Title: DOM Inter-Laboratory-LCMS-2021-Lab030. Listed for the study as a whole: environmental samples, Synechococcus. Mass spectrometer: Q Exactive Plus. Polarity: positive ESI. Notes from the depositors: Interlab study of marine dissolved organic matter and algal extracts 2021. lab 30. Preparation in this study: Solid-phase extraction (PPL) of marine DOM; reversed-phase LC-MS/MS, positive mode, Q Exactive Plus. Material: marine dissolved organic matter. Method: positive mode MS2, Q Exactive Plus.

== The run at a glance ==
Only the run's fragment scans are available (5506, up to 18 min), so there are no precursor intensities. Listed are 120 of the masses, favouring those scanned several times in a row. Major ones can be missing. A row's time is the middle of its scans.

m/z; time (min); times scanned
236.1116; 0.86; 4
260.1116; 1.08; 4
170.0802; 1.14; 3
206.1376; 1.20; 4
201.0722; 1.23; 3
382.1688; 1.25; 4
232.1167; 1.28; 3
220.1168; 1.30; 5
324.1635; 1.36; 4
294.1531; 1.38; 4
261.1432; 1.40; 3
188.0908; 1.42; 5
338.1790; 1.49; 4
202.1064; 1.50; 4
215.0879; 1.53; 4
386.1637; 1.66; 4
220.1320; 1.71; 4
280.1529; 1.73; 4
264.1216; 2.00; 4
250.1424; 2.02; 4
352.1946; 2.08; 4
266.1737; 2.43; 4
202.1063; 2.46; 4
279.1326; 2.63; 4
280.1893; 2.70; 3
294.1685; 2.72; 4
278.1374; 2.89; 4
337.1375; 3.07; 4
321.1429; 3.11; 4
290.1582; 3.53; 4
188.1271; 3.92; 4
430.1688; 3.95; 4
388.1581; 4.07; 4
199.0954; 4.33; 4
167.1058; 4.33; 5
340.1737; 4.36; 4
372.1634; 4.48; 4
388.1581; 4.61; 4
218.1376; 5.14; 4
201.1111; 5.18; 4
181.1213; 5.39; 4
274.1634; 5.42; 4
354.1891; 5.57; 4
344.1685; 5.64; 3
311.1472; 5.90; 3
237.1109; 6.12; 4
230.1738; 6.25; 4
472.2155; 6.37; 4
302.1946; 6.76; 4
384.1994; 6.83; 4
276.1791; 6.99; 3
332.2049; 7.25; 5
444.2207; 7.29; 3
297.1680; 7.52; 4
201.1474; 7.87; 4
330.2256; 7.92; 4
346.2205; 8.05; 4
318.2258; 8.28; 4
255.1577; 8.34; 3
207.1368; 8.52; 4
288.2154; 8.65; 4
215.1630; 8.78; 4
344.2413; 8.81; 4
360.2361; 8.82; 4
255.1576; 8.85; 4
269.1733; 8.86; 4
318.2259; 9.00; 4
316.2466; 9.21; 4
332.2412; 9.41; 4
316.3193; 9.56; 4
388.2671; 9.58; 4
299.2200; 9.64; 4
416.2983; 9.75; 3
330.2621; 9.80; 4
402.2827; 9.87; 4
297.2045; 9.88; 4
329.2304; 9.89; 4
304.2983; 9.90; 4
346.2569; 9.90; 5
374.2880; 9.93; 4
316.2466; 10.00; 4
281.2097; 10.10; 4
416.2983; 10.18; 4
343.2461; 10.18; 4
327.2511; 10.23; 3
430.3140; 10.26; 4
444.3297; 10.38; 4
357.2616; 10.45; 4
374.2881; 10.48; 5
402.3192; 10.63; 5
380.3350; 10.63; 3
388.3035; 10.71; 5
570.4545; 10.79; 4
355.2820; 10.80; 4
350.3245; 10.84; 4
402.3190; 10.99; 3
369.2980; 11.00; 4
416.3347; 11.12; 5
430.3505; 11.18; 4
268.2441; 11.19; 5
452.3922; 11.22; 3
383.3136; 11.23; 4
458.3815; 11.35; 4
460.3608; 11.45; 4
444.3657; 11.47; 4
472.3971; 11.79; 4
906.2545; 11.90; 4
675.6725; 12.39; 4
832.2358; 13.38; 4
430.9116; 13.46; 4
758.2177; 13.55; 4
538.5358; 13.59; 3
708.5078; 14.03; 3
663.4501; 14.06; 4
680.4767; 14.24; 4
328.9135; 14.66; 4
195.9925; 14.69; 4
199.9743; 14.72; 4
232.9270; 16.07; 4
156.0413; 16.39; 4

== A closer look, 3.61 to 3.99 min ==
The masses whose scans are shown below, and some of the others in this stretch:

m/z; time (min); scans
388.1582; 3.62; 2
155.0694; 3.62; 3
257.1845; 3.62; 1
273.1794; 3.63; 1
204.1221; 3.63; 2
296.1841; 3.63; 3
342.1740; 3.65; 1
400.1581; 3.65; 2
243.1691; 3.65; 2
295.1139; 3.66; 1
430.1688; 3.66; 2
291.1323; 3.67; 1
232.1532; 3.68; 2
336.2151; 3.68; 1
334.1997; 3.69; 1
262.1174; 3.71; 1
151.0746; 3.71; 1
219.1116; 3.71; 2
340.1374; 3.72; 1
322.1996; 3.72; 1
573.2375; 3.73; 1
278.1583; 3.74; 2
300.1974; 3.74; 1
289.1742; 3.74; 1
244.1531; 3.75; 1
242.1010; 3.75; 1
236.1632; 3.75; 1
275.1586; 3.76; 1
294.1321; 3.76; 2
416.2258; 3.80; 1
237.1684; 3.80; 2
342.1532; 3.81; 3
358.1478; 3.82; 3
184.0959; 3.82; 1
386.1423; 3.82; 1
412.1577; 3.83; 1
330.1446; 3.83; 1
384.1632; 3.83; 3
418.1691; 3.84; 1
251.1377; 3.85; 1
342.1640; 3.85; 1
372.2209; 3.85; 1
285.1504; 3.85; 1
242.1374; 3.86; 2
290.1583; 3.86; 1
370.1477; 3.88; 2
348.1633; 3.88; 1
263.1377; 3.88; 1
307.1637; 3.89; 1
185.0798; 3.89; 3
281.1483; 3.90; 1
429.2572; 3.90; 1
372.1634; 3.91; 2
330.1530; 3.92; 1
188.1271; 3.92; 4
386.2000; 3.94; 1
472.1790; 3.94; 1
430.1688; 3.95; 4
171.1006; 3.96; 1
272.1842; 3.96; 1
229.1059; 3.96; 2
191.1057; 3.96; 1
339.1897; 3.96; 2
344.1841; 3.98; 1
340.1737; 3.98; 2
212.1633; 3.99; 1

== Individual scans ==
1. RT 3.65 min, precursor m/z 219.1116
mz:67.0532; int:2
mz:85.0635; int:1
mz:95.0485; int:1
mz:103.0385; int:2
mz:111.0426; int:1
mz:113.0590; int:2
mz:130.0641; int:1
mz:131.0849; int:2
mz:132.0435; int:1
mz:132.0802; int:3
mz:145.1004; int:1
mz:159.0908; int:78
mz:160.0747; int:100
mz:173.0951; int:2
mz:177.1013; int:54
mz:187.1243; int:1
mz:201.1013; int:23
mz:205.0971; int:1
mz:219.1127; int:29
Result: Likely formula C12H14N2O2 ([M+H]+, ion C12H15N2O2+). Likely class: Indoles and derivatives.
Peak assignments:
  m/z 159.0908 C10H11N2+
  m/z 160.0747 C10H10NO+
  m/z 177.1013 C10H13N2O+
  m/z 201.1013 C12H13N2O+
  m/z 219.1127 precursor
Candidates for C12H14N2O2 [M+H]+, with the chance of each:
  N-Acetylserotonin, CC(=O)NCCc1c[nH]c2ccc(O)cc12 11%
  3a-acetoxyl-1,2,3,3a,8,8a-hexahydropyrrolo-[2,3-b]indol, CC(=O)OC12CCNC1Nc1ccccc12 3%
  other 86%

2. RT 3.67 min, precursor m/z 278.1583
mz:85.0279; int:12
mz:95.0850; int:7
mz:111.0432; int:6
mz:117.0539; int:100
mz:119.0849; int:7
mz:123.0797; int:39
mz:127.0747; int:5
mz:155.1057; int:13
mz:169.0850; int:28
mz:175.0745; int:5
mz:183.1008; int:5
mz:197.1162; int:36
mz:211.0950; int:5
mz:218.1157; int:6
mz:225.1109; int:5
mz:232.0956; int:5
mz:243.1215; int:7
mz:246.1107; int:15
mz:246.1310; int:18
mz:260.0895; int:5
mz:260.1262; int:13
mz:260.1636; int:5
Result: Likely formula C12H20O6 ([M+NH4]+, ion C12H24NO6+).
Peak assignments:
  m/z 85.0279 C4H5O2+
  m/z 95.0850 C7H11+
  m/z 111.0432 C6H7O2+
  m/z 117.0539 C5H9O3+
  m/z 119.0849 C9H11+
  m/z 123.0797 C8H11O+
  m/z 127.0747 C7H11O2+
  m/z 155.1057 C9H15O2+
  m/z 169.0850 C9H13O3+
  m/z 175.0745 C11H11O2+
  m/z 183.1008 C10H15O3+
  m/z 197.1162 C11H17O3+
  m/z 211.0950 C11H15O4+
  m/z 225.1109 C12H17O4+
  m/z 243.1215 C12H19O5+

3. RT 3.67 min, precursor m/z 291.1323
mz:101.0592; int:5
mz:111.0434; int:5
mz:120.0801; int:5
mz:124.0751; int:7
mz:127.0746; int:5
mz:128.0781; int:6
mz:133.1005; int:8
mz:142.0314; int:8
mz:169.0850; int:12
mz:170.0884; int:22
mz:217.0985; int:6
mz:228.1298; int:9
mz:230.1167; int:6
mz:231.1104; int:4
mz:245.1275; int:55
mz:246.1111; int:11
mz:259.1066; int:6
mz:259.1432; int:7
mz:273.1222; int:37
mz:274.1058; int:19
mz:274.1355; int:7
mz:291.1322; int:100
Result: Ion formula C15H19N2O4+; adduct and structure open.
Peak assignments:
  m/z 101.0592 C5H9O2+
  m/z 111.0434 C6H7O2+
  m/z 120.0801 C8H10N+
  m/z 124.0751 C7H10NO+
  m/z 127.0746 C7H11O2+
  m/z 133.1005 C10H13+
  m/z 169.0850 C9H13O3+
  m/z 230.1167 C14H16NO2+
  m/z 245.1275 C14H17N2O2+
  m/z 246.1111 C14H16NO3+
  m/z 259.1066 C14H15N2O3+
  m/z 273.1222 C15H17N2O3+
  m/z 274.1058 C15H16NO4+
  m/z 291.1322 precursor

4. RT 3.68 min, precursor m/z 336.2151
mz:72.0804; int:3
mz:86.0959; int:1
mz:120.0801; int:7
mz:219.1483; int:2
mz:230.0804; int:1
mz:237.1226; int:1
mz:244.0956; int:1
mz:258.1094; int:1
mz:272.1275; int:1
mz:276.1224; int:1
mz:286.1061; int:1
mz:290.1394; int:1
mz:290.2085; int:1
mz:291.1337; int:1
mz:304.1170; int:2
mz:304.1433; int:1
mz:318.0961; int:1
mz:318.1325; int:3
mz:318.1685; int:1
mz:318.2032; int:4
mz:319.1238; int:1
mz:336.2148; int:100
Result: Best ion formula, uncertain: C19H30NO4+.

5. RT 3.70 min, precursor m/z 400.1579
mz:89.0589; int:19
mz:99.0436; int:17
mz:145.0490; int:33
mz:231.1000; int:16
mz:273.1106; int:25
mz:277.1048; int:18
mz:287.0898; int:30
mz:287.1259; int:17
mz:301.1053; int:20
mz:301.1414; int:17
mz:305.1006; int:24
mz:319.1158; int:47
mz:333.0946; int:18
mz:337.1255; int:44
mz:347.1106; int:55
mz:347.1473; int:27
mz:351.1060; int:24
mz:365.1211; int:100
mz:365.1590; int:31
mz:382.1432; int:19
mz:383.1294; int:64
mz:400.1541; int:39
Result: Likely formula C18H22O9 ([M+NH4]+, ion C18H26NO9+).
Peak assignments:
  m/z 89.0589 C4H9O2+
  m/z 99.0436 C5H7O2+
  m/z 145.0490 C6H9O4+
  m/z 231.1000 C14H15O3+
  m/z 273.1106 C16H17O4+
  m/z 277.1048 C15H17O5+
  m/z 287.0898 C16H15O5+
  m/z 287.1259 C17H19O4+
  m/z 301.1053 C17H17O5+
  m/z 305.1006 C16H17O6+
  m/z 319.1158 C17H19O6+
  m/z 333.0946 C17H17O7+
  m/z 337.1255 C17H21O7+
  m/z 347.1106 C18H19O7+
  m/z 351.1060 C17H19O8+
  m/z 365.1211 C18H21O8+
  m/z 400.1541 precursor

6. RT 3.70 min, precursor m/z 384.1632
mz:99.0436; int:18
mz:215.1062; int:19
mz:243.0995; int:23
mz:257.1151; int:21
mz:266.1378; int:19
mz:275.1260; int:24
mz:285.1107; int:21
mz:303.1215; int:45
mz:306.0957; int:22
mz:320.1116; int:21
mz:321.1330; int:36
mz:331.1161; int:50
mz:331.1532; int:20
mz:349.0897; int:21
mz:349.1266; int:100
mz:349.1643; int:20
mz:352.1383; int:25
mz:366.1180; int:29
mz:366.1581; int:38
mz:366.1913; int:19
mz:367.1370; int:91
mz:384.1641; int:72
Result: Ion formula C18H26NO8+; adduct and structure open.
Peak assignments:
  m/z 99.0436 C5H7O2+
  m/z 215.1062 C14H15O2+
  m/z 243.0995 C15H15O3+
  m/z 257.1151 C16H17O3+
  m/z 266.1378 C14H20NO4+
  m/z 275.1260 C16H19O4+
  m/z 285.1107 C17H17O4+
  m/z 303.1215 C17H19O5+
  m/z 306.0957 C15H16NO6+
  m/z 320.1116 C16H18NO6+
  m/z 331.1161 C18H19O6+
  m/z 349.1266 C18H21O7+
  m/z 367.1370 C18H23O8+
  m/z 384.1641 precursor

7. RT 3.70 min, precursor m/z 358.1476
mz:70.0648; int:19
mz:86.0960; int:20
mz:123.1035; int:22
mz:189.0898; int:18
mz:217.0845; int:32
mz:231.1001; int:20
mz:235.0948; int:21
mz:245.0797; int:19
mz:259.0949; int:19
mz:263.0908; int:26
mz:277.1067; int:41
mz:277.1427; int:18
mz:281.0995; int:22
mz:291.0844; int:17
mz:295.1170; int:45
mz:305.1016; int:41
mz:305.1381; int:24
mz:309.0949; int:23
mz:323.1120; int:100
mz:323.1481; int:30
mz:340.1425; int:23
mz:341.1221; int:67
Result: Ion formula C16H24NO8+; adduct and structure open.
Peak assignments:
  m/z 189.0898 C12H13O2+
  m/z 217.0845 C13H13O3+
  m/z 231.1001 C14H15O3+
  m/z 235.0948 C13H15O4+
  m/z 245.0797 C14H13O4+
  m/z 259.0949 C15H15O4+
  m/z 263.0908 C14H15O5+
  m/z 281.0995 C14H17O6+
  m/z 291.0844 C15H15O6+
  m/z 309.0949 C15H17O7+
  m/z 341.1221 C16H21O8+

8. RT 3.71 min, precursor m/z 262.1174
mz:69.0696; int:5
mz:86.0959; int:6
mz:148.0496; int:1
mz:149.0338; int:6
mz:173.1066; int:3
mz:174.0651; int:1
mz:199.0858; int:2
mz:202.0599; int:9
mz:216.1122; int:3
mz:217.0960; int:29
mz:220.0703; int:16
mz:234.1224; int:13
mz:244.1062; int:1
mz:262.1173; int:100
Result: [M+H]+ of Imazapyr (C13H15N3O3); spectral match. CC(C)C1(C)N=C(c2ncccc2C(=O)O)NC1=O.
Peak assignments:
  m/z 69.0696 C5H9+
  m/z 86.0959 C5H12N+
  m/z 148.0496 C7H6N3O+
  m/z 149.0338 C7H5N2O2+
  m/z 173.1066 C11H13N2+
  m/z 174.0651 C9H8N3O+
  m/z 199.0858 C12H11N2O+
  m/z 202.0599 C10H8N3O2+
  m/z 216.1122 C12H14N3O+
  m/z 217.0960 C12H13N2O2+
  m/z 220.0703 C10H10N3O3+
  m/z 234.1224 C12H16N3O2+
  m/z 244.1062 C13H14N3O2+
  m/z 262.1173 precursor

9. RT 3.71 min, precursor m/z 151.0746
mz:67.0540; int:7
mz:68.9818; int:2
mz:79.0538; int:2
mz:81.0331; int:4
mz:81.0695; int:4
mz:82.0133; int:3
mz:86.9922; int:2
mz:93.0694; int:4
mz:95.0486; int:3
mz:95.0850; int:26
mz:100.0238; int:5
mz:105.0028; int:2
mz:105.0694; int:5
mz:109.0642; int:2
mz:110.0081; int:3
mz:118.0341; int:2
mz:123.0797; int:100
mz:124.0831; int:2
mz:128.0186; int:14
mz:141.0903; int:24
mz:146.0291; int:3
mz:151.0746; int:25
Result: Ion formula C9H11O2+; adduct and structure open.
Peak assignments:
  m/z 67.0540 C5H7+
  m/z 81.0331 C5H5O+
  m/z 81.0695 C6H9+
  m/z 95.0850 C7H11+
  m/z 105.0694 C8H9+
  m/z 123.0797 C8H11O+
  m/z 151.0746 precursor

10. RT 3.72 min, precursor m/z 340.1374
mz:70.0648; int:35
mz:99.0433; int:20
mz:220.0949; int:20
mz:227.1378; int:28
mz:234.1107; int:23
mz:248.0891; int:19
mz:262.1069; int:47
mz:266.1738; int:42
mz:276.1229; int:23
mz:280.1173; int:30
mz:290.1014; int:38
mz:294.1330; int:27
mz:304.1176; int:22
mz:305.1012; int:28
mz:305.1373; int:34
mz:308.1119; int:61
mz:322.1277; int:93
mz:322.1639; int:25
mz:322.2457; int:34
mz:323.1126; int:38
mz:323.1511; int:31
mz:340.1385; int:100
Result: Ion formula C16H22NO7+; adduct and structure open.

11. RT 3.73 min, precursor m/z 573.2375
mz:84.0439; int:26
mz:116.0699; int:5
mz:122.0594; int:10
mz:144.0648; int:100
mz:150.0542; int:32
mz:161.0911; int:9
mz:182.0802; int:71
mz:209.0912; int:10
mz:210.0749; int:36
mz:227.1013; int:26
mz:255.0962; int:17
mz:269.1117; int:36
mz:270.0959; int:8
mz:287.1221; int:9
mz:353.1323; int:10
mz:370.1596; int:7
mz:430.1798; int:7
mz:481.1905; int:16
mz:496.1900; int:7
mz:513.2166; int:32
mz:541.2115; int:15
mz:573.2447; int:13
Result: Ion formula C24H37N4O12+; adduct and structure open. Likely class: Carboxylic acids and derivatives.
Peak assignments:
  m/z 84.0439 C4H6NO+
  m/z 116.0699 C5H10NO2+
  m/z 122.0594 C7H8NO+
  m/z 144.0648 C6H10NO3+
  m/z 150.0542 C8H8NO2+
  m/z 161.0911 C6H13N2O3+
  m/z 182.0802 C9H12NO3+
  m/z 209.0912 C10H13N2O3+
  m/z 210.0749 C10H12NO4+
  m/z 227.1013 C10H15N2O4+
  m/z 255.0962 C11H15N2O5+
  m/z 269.1117 C12H17N2O5+
  m/z 270.0959 C12H16NO6+
  m/z 287.1221 C12H19N2O6+
  m/z 353.1323 C16H21N2O7+
  m/z 370.1596 C16H24N3O7+
  m/z 430.1798 C18H28N3O9+
  m/z 481.1905 C21H29N4O9+
  m/z 496.1900 C22H30N3O10+
  m/z 513.2166 C22H33N4O10+
  m/z 541.2115 C23H33N4O11+

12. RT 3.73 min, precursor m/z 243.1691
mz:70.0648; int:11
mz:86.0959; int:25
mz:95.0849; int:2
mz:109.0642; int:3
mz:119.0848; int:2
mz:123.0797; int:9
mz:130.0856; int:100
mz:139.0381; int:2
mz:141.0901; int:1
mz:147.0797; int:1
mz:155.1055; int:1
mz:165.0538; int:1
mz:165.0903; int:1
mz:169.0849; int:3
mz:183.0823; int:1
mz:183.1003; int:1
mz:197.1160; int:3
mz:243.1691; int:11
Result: Likely formula C12H22N2O3 ([M+H]+, ion C12H23N2O3+). Likely class: Carboxylic acids and derivatives.
Peak assignments:
  m/z 70.0648 C4H8N+
  m/z 86.0959 C5H12N+
  m/z 123.0797 C8H11O+
  m/z 130.0856 C6H12NO2+
  m/z 243.1691 precursor

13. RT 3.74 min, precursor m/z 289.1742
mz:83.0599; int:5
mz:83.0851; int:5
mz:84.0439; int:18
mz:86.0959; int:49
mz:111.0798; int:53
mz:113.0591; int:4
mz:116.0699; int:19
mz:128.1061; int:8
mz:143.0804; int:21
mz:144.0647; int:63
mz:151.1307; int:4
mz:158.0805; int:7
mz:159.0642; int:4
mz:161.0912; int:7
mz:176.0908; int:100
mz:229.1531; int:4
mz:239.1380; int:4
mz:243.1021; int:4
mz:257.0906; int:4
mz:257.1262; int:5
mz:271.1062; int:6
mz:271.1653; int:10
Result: Likely formula C13H24N2O5 ([M+H]+, ion C13H25N2O5+). Likely class: Carboxylic acids and derivatives.
Peak assignments:
  m/z 83.0599 C4H7N2+
  m/z 83.0851 C6H11+
  m/z 84.0439 C4H6NO+
  m/z 86.0959 C5H12N+
  m/z 111.0798 C7H11O+
  m/z 113.0591 C6H9O2+
  m/z 116.0699 C5H10NO2+
  m/z 128.1061 C7H14NO+
  m/z 143.0804 C6H11N2O2+
  m/z 144.0647 C6H10NO3+
  m/z 158.0805 C7H12NO3+
  m/z 159.0642 C7H11O4+
  m/z 161.0912 C6H13N2O3+
  m/z 176.0908 C7H14NO4+
  m/z 229.1531 C11H21N2O3+

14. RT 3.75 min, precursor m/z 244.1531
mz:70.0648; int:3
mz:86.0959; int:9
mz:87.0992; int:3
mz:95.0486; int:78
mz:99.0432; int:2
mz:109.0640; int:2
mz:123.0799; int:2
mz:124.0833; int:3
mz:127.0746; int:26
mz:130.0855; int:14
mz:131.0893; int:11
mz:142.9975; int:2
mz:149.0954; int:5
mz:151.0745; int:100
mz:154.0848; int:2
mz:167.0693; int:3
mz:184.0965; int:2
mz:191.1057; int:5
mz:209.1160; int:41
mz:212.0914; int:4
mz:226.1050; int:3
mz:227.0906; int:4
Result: Likely formula C12H18O4 ([M+NH4]+, ion C12H22NO4+).
Peak assignments:
  m/z 95.0486 C6H7O+
  m/z 127.0746 C7H11O2+
  m/z 149.0954 C10H13O+
  m/z 151.0745 C9H11O2+
  m/z 191.1057 C12H15O2+
  m/z 209.1160 C12H17O3+

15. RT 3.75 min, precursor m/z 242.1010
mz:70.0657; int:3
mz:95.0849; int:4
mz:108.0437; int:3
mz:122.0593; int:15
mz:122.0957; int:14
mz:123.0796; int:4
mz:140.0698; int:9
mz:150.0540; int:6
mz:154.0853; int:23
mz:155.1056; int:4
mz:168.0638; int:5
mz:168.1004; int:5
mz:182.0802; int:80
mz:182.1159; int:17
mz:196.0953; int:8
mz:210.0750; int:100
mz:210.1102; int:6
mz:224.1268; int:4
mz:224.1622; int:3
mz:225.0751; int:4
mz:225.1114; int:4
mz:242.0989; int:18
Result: Likely formula C11H15NO5 ([M+H]+, ion C11H16NO5+).
Peak assignments:
  m/z 122.0593 C7H8NO+
  m/z 122.0957 C8H12N+
  m/z 123.0796 C8H11O+
  m/z 140.0698 C7H10NO2+
  m/z 150.0540 C8H8NO2+
  m/z 154.0853 C8H12NO2+
  m/z 155.1056 C9H15O2+
  m/z 168.0638 C8H10NO3+
  m/z 168.1004 C9H14NO2+
  m/z 182.0802 C9H12NO3+
  m/z 196.0953 C10H14NO3+
  m/z 210.0750 C10H12NO4+
  m/z 242.0989 precursor

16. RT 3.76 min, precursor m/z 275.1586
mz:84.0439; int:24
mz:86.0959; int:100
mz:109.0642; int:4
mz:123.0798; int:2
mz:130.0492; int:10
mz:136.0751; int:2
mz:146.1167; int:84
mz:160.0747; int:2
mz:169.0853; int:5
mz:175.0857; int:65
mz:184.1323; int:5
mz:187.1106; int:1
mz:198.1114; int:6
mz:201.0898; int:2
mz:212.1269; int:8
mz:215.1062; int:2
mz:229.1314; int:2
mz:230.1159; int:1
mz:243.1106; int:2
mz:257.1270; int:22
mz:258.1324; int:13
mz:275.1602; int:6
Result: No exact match. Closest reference: gamma-Glutamylleucine, CC(C)CC(NC(=O)CCC(N)C(=O)O)C(=O)O ([M+H]+ 261.1445), shifted by +14.0157 (+CH2). That gives C12H22N2O5 ([M+H]+). Most simply one more CH2 (methylated form or homolog), position undetermined. The scaffold is a hypothesis.
Peak assignments:
  m/z 84.0439 C4H6NO+
  m/z 86.0959 C5H12N+
  m/z 130.0492 C5H8NO3+
  m/z 146.1167 C7H16NO2+
  m/z 169.0853 C9H13O3+
  m/z 184.1323 C10H18NO2+
  m/z 198.1114 C10H16NO3+
  m/z 212.1269 C11H18NO3+
  m/z 258.1324 C12H20NO5+
  m/z 275.1602 precursor

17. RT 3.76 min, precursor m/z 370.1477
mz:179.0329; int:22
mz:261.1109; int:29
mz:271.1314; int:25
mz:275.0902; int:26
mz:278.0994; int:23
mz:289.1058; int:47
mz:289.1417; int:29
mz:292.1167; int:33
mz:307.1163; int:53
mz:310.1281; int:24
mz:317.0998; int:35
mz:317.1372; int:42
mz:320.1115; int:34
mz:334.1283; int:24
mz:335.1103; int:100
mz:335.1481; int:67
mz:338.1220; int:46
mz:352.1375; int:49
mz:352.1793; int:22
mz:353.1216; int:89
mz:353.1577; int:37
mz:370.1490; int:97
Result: Ion formula C17H24NO8+; adduct and structure open.
Peak assignments:
  m/z 179.0329 C9H7O4+
  m/z 261.1109 C15H17O4+
  m/z 275.0902 C15H15O5+
  m/z 289.1058 C16H17O5+
  m/z 292.1167 C15H18NO5+
  m/z 307.1163 C16H19O6+
  m/z 317.0998 C17H17O6+
  m/z 320.1115 C16H18NO6+
  m/z 335.1103 C17H19O7+
  m/z 338.1220 C16H20NO7+
  m/z 352.1375 C17H22NO7+
  m/z 353.1216 C17H21O8+
  m/z 370.1490 precursor

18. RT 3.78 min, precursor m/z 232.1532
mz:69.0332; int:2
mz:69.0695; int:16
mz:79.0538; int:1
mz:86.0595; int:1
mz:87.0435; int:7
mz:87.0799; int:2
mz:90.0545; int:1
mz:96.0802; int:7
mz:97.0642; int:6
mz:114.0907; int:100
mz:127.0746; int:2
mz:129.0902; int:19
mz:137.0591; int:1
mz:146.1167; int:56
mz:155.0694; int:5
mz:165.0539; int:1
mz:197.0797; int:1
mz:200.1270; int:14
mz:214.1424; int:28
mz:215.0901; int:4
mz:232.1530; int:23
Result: Ion formula C11H22NO4+; adduct and structure open. Likely class: Fatty Acyls.
Peak assignments:
  m/z 69.0695 C5H9+
  m/z 87.0435 C4H7O2+
  m/z 96.0802 C6H10N+
  m/z 97.0642 C6H9O+
  m/z 114.0907 C6H12NO+
  m/z 129.0902 C7H13O2+
  m/z 146.1167 C7H16NO2+
  m/z 155.0694 C8H11O3+
  m/z 200.1270 C10H18NO3+
  m/z 214.1424 C11H20NO3+
  m/z 232.1530 precursor

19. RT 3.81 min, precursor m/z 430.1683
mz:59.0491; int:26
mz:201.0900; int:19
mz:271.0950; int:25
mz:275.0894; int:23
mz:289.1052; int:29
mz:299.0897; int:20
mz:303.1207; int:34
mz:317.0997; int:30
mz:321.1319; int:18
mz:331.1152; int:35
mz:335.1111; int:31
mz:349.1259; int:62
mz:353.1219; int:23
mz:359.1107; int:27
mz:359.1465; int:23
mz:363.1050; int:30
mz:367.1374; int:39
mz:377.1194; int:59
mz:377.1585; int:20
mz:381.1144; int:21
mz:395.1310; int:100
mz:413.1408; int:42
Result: Likely formula C19H24O10 ([M+NH4]+, ion C19H28NO10+).
Peak assignments:
  m/z 59.0491 C3H7O+
  m/z 201.0900 C13H13O2+
  m/z 271.0950 C16H15O4+
  m/z 289.1052 C16H17O5+
  m/z 299.0897 C17H15O5+
  m/z 303.1207 C17H19O5+
  m/z 317.0997 C17H17O6+
  m/z 321.1319 C17H21O6+
  m/z 331.1152 C18H19O6+
  m/z 335.1111 C17H19O7+
  m/z 349.1259 C18H21O7+
  m/z 353.1219 C17H21O8+
  m/z 359.1107 C19H19O7+
  m/z 363.1050 C18H19O8+
  m/z 367.1374 C18H23O8+
  m/z 395.1310 C19H23O9+
  m/z 413.1408 C19H25O10+

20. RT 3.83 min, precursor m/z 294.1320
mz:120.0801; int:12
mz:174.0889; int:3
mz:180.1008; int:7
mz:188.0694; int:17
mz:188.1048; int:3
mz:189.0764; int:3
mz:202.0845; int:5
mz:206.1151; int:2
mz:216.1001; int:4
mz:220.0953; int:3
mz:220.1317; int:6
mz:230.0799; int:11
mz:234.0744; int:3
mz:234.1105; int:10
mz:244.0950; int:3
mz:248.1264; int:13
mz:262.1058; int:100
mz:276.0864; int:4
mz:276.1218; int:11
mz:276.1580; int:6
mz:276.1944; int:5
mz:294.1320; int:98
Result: Likely formula C15H19NO5 ([M+H]+, ion C15H20NO5+).
Peak assignments:
  m/z 120.0801 C8H10N+
  m/z 180.1008 C10H14NO2+
  m/z 188.0694 C11H10NO2+
  m/z 202.0845 C12H12NO2+
  m/z 216.1001 C13H14NO2+
  m/z 220.1317 C13H18NO2+
  m/z 230.0799 C13H12NO3+
  m/z 234.1105 C13H16NO3+
  m/z 248.1264 C14H18NO3+
  m/z 262.1058 C14H16NO4+
  m/z 276.1218 C15H18NO4+
  m/z 294.1320 precursor

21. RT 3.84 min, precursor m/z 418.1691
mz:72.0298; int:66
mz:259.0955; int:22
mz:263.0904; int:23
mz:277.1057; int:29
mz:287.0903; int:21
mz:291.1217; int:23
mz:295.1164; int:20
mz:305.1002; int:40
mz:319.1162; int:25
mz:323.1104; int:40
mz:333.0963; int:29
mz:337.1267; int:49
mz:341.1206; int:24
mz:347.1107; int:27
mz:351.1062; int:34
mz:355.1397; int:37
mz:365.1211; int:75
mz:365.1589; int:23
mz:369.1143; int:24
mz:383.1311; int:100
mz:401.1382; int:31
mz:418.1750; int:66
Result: Likely formula C18H24O10 ([M+NH4]+, ion C18H28NO10+).
Peak assignments:
  m/z 259.0955 C15H15O4+
  m/z 277.1057 C15H17O5+
  m/z 287.0903 C16H15O5+
  m/z 291.1217 C16H19O5+
  m/z 295.1164 C15H19O6+
  m/z 305.1002 C16H17O6+
  m/z 319.1162 C17H19O6+
  m/z 323.1104 C16H19O7+
  m/z 337.1267 C17H21O7+
  m/z 341.1206 C16H21O8+
  m/z 347.1107 C18H19O7+
  m/z 351.1062 C17H19O8+
  m/z 365.1211 C18H21O8+
  m/z 383.1311 C18H23O9+

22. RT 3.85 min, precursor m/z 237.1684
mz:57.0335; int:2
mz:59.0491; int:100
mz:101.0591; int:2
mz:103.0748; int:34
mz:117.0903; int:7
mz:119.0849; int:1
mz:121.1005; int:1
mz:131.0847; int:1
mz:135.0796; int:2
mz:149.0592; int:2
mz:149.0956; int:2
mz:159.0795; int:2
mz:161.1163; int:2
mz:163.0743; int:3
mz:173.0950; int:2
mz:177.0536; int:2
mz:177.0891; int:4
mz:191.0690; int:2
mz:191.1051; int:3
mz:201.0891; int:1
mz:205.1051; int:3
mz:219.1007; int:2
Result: Likely formula C11H24O5 ([M+H]+, ion C11H25O5+). Likely class: Organooxygen compounds.
Peak assignments:
  m/z 59.0491 C3H7O+
  m/z 103.0748 C5H11O2+
  m/z 117.0903 C6H13O2+

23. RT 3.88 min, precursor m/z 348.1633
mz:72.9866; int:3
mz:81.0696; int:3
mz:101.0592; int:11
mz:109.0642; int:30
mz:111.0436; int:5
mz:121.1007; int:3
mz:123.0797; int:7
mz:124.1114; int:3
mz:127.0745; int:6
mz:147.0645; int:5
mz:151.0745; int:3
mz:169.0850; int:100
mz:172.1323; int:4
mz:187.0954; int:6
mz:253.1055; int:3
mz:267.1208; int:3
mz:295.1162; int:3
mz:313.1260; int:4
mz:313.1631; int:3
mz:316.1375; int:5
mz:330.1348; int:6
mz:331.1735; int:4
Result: Likely formula C15H22O8 ([M+NH4]+, ion C15H26NO8+).
Peak assignments:
  m/z 101.0592 C5H9O2+
  m/z 109.0642 C7H9O+
  m/z 111.0436 C6H7O2+
  m/z 123.0797 C8H11O+
  m/z 127.0745 C7H11O2+
  m/z 147.0645 C6H11O4+
  m/z 169.0850 C9H13O3+
  m/z 187.0954 C9H15O4+
  m/z 313.1260 C15H21O7+
  m/z 316.1375 C14H22NO7+

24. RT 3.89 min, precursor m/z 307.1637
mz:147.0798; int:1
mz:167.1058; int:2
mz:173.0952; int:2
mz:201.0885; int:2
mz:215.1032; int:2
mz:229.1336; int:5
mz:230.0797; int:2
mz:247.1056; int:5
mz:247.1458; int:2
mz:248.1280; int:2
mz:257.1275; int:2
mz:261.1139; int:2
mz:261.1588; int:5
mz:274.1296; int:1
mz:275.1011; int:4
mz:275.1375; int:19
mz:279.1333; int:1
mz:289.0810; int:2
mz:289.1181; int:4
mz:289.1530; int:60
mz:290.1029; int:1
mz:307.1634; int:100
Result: Likely formula C16H22N2O4 ([M+H]+, ion C16H23N2O4+).
Peak assignments:
  m/z 247.1056 C13H15N2O3+
  m/z 261.1588 C15H21N2O2+
  m/z 275.1375 C15H19N2O3+
  m/z 289.1530 C16H21N2O3+
  m/z 307.1634 precursor

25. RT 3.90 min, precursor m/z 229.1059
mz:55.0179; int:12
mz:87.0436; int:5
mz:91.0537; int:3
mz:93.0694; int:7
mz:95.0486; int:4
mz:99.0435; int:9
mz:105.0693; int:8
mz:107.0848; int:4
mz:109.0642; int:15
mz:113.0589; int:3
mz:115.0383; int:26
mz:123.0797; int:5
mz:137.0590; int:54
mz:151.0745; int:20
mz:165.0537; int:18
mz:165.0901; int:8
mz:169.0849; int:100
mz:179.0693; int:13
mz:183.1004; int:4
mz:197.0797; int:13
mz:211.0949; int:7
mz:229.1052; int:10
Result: Likely formula C11H16O5 ([M+H]+, ion C11H17O5+).
Peak assignments:
  m/z 55.0179 C3H3O+
  m/z 87.0436 C4H7O2+
  m/z 93.0694 C7H9+
  m/z 99.0435 C5H7O2+
  m/z 105.0693 C8H9+
  m/z 109.0642 C7H9O+
  m/z 115.0383 C5H7O3+
  m/z 123.0797 C8H11O+
  m/z 137.0590 C8H9O2+
  m/z 151.0745 C9H11O2+
  m/z 165.0537 C9H9O3+
  m/z 165.0901 C10H13O2+
  m/z 169.0849 C9H13O3+
  m/z 179.0693 C10H11O3+
  m/z 197.0797 C10H13O4+
  m/z 211.0949 C11H15O4+
  m/z 229.1052 precursor

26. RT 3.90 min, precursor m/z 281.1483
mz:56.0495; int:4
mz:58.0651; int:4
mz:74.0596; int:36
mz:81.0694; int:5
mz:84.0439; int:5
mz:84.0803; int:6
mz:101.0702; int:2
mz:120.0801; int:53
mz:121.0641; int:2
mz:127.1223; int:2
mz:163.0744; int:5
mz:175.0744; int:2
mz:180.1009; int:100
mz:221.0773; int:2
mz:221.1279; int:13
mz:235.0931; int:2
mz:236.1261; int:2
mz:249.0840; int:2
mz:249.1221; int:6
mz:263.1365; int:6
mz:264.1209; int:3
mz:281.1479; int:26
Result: Level 3: related to the [M+H]+ ion of H-Thr-Phe-OH, CC(O)C(N)C(=O)NC(Cc1ccccc1)C(=O)O, with +CH2 (+14.0157 Da). That gives C14H20N2O4 ([M+H]+). Treat the relationship as a lead only.
Peak assignments:
  m/z 56.0495 C3H6N+
  m/z 58.0651 C3H8N+
  m/z 74.0596 C3H8NO+
  m/z 84.0439 C4H6NO+
  m/z 84.0803 C5H10N+
  m/z 101.0702 C4H9N2O+
  m/z 120.0801 C8H10N+
  m/z 163.0744 C10H11O2+
  m/z 180.1009 C10H14NO2+
  m/z 221.1279 C12H17N2O2+
  m/z 249.1221 C13H17N2O3+
  m/z 281.1479 precursor

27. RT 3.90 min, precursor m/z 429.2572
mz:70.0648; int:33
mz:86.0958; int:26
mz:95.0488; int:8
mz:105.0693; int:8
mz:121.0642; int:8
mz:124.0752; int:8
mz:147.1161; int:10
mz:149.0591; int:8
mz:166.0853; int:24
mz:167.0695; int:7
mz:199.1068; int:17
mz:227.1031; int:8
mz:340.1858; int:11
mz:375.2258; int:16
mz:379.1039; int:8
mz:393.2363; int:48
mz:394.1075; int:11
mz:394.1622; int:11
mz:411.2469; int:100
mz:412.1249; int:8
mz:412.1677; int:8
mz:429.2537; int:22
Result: Likely formula C21H36N2O7 ([M+H]+, ion C21H37N2O7+).
Peak assignments:
  m/z 70.0648 C4H8N+
  m/z 86.0958 C5H12N+
  m/z 95.0488 C6H7O+
  m/z 105.0693 C8H9+
  m/z 121.0642 C8H9O+
  m/z 124.0752 C7H10NO+
  m/z 147.1161 C11H15+
  m/z 149.0591 C9H9O2+
  m/z 166.0853 C9H12NO2+
  m/z 167.0695 C9H11O3+
  m/z 199.1068 C9H15N2O3+
  m/z 340.1858 C18H28O6+•
  m/z 375.2258 C21H31N2O4+
  m/z 393.2363 C21H33N2O5+
  m/z 411.2469 C21H35N2O6+
  m/z 429.2537 precursor

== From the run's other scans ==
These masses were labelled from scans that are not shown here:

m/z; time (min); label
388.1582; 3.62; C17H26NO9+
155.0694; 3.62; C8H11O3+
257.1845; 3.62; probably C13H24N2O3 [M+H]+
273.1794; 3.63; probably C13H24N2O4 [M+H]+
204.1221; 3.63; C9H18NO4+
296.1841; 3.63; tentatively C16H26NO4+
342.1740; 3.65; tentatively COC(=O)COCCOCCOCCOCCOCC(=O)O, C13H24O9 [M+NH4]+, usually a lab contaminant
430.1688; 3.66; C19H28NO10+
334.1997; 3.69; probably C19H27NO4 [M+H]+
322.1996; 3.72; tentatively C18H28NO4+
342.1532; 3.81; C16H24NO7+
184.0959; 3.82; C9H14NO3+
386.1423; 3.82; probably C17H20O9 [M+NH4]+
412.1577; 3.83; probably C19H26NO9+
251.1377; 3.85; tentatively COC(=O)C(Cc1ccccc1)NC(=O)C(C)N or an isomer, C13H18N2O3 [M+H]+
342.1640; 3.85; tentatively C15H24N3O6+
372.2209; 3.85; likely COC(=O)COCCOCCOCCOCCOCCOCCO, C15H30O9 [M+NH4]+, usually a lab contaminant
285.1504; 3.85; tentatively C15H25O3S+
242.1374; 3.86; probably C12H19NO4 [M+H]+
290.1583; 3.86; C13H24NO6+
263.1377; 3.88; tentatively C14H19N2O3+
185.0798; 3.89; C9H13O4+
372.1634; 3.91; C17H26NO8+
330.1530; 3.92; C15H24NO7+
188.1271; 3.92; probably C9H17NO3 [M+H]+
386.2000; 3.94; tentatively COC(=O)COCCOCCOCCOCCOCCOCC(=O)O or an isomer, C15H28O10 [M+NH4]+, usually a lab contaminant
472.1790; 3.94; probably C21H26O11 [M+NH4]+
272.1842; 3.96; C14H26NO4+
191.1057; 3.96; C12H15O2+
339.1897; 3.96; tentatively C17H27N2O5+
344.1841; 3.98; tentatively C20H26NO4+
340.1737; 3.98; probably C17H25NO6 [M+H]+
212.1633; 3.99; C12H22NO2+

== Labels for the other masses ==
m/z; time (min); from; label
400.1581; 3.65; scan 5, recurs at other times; probably C18H22O9 [M+NH4]+ (perhaps background, or a peak's tail)
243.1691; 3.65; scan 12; probably C12H22N2O3 [M+H]+
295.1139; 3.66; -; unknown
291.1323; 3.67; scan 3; C15H19N2O4+
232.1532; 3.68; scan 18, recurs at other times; C11H22NO4+ (perhaps background, or a peak's tail)
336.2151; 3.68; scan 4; tentatively C19H30NO4+
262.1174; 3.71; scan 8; putatively Imazapyr, C13H15N3O3 [M+H]+
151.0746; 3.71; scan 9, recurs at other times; C9H11O2+ (perhaps background, or a peak's tail)
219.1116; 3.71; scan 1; probably C12H14N2O2 [M+H]+
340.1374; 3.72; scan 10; probably C16H22NO7+
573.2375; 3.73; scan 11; C24H37N4O12+
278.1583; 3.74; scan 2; probably C12H20O6 [M+NH4]+
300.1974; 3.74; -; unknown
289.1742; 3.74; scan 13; probably C13H24N2O5 [M+H]+
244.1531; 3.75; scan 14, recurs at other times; probably C12H18O4 [M+NH4]+ (perhaps background, or a peak's tail)
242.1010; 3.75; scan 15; probably C11H15NO5 [M+H]+
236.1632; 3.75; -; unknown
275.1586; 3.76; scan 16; probably C12H22N2O5 [M+H]+
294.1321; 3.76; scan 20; probably C15H19NO5 [M+H]+
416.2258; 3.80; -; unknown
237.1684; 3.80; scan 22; probably C11H24O5 [M+H]+
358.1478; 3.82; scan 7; C16H24NO8+
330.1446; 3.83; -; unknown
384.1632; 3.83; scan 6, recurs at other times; C18H26NO8+ (perhaps background, or a peak's tail)
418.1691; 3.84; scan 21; probably C18H24O10 [M+NH4]+
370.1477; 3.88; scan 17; C17H24NO8+
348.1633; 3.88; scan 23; probably C15H22O8 [M+NH4]+
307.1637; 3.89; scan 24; probably C16H22N2O4 [M+H]+
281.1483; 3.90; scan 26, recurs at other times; probably C14H20N2O4 [M+H]+ (perhaps background, or a peak's tail)
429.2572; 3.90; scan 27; probably C21H36N2O7 [M+H]+
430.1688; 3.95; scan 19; probably C19H24O10 [M+NH4]+
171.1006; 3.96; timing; probably [M+H-NH3]+ of the molecule that gives 188.1271 (C9H17NO3)
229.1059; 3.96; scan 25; probably C11H16O5 [M+H]+

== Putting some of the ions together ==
- At 3.92 min, 2 masses probably come from one molecule, C9H17NO3: 188.1271 [M+H]+ and 171.1006 [M+H-NH3]+.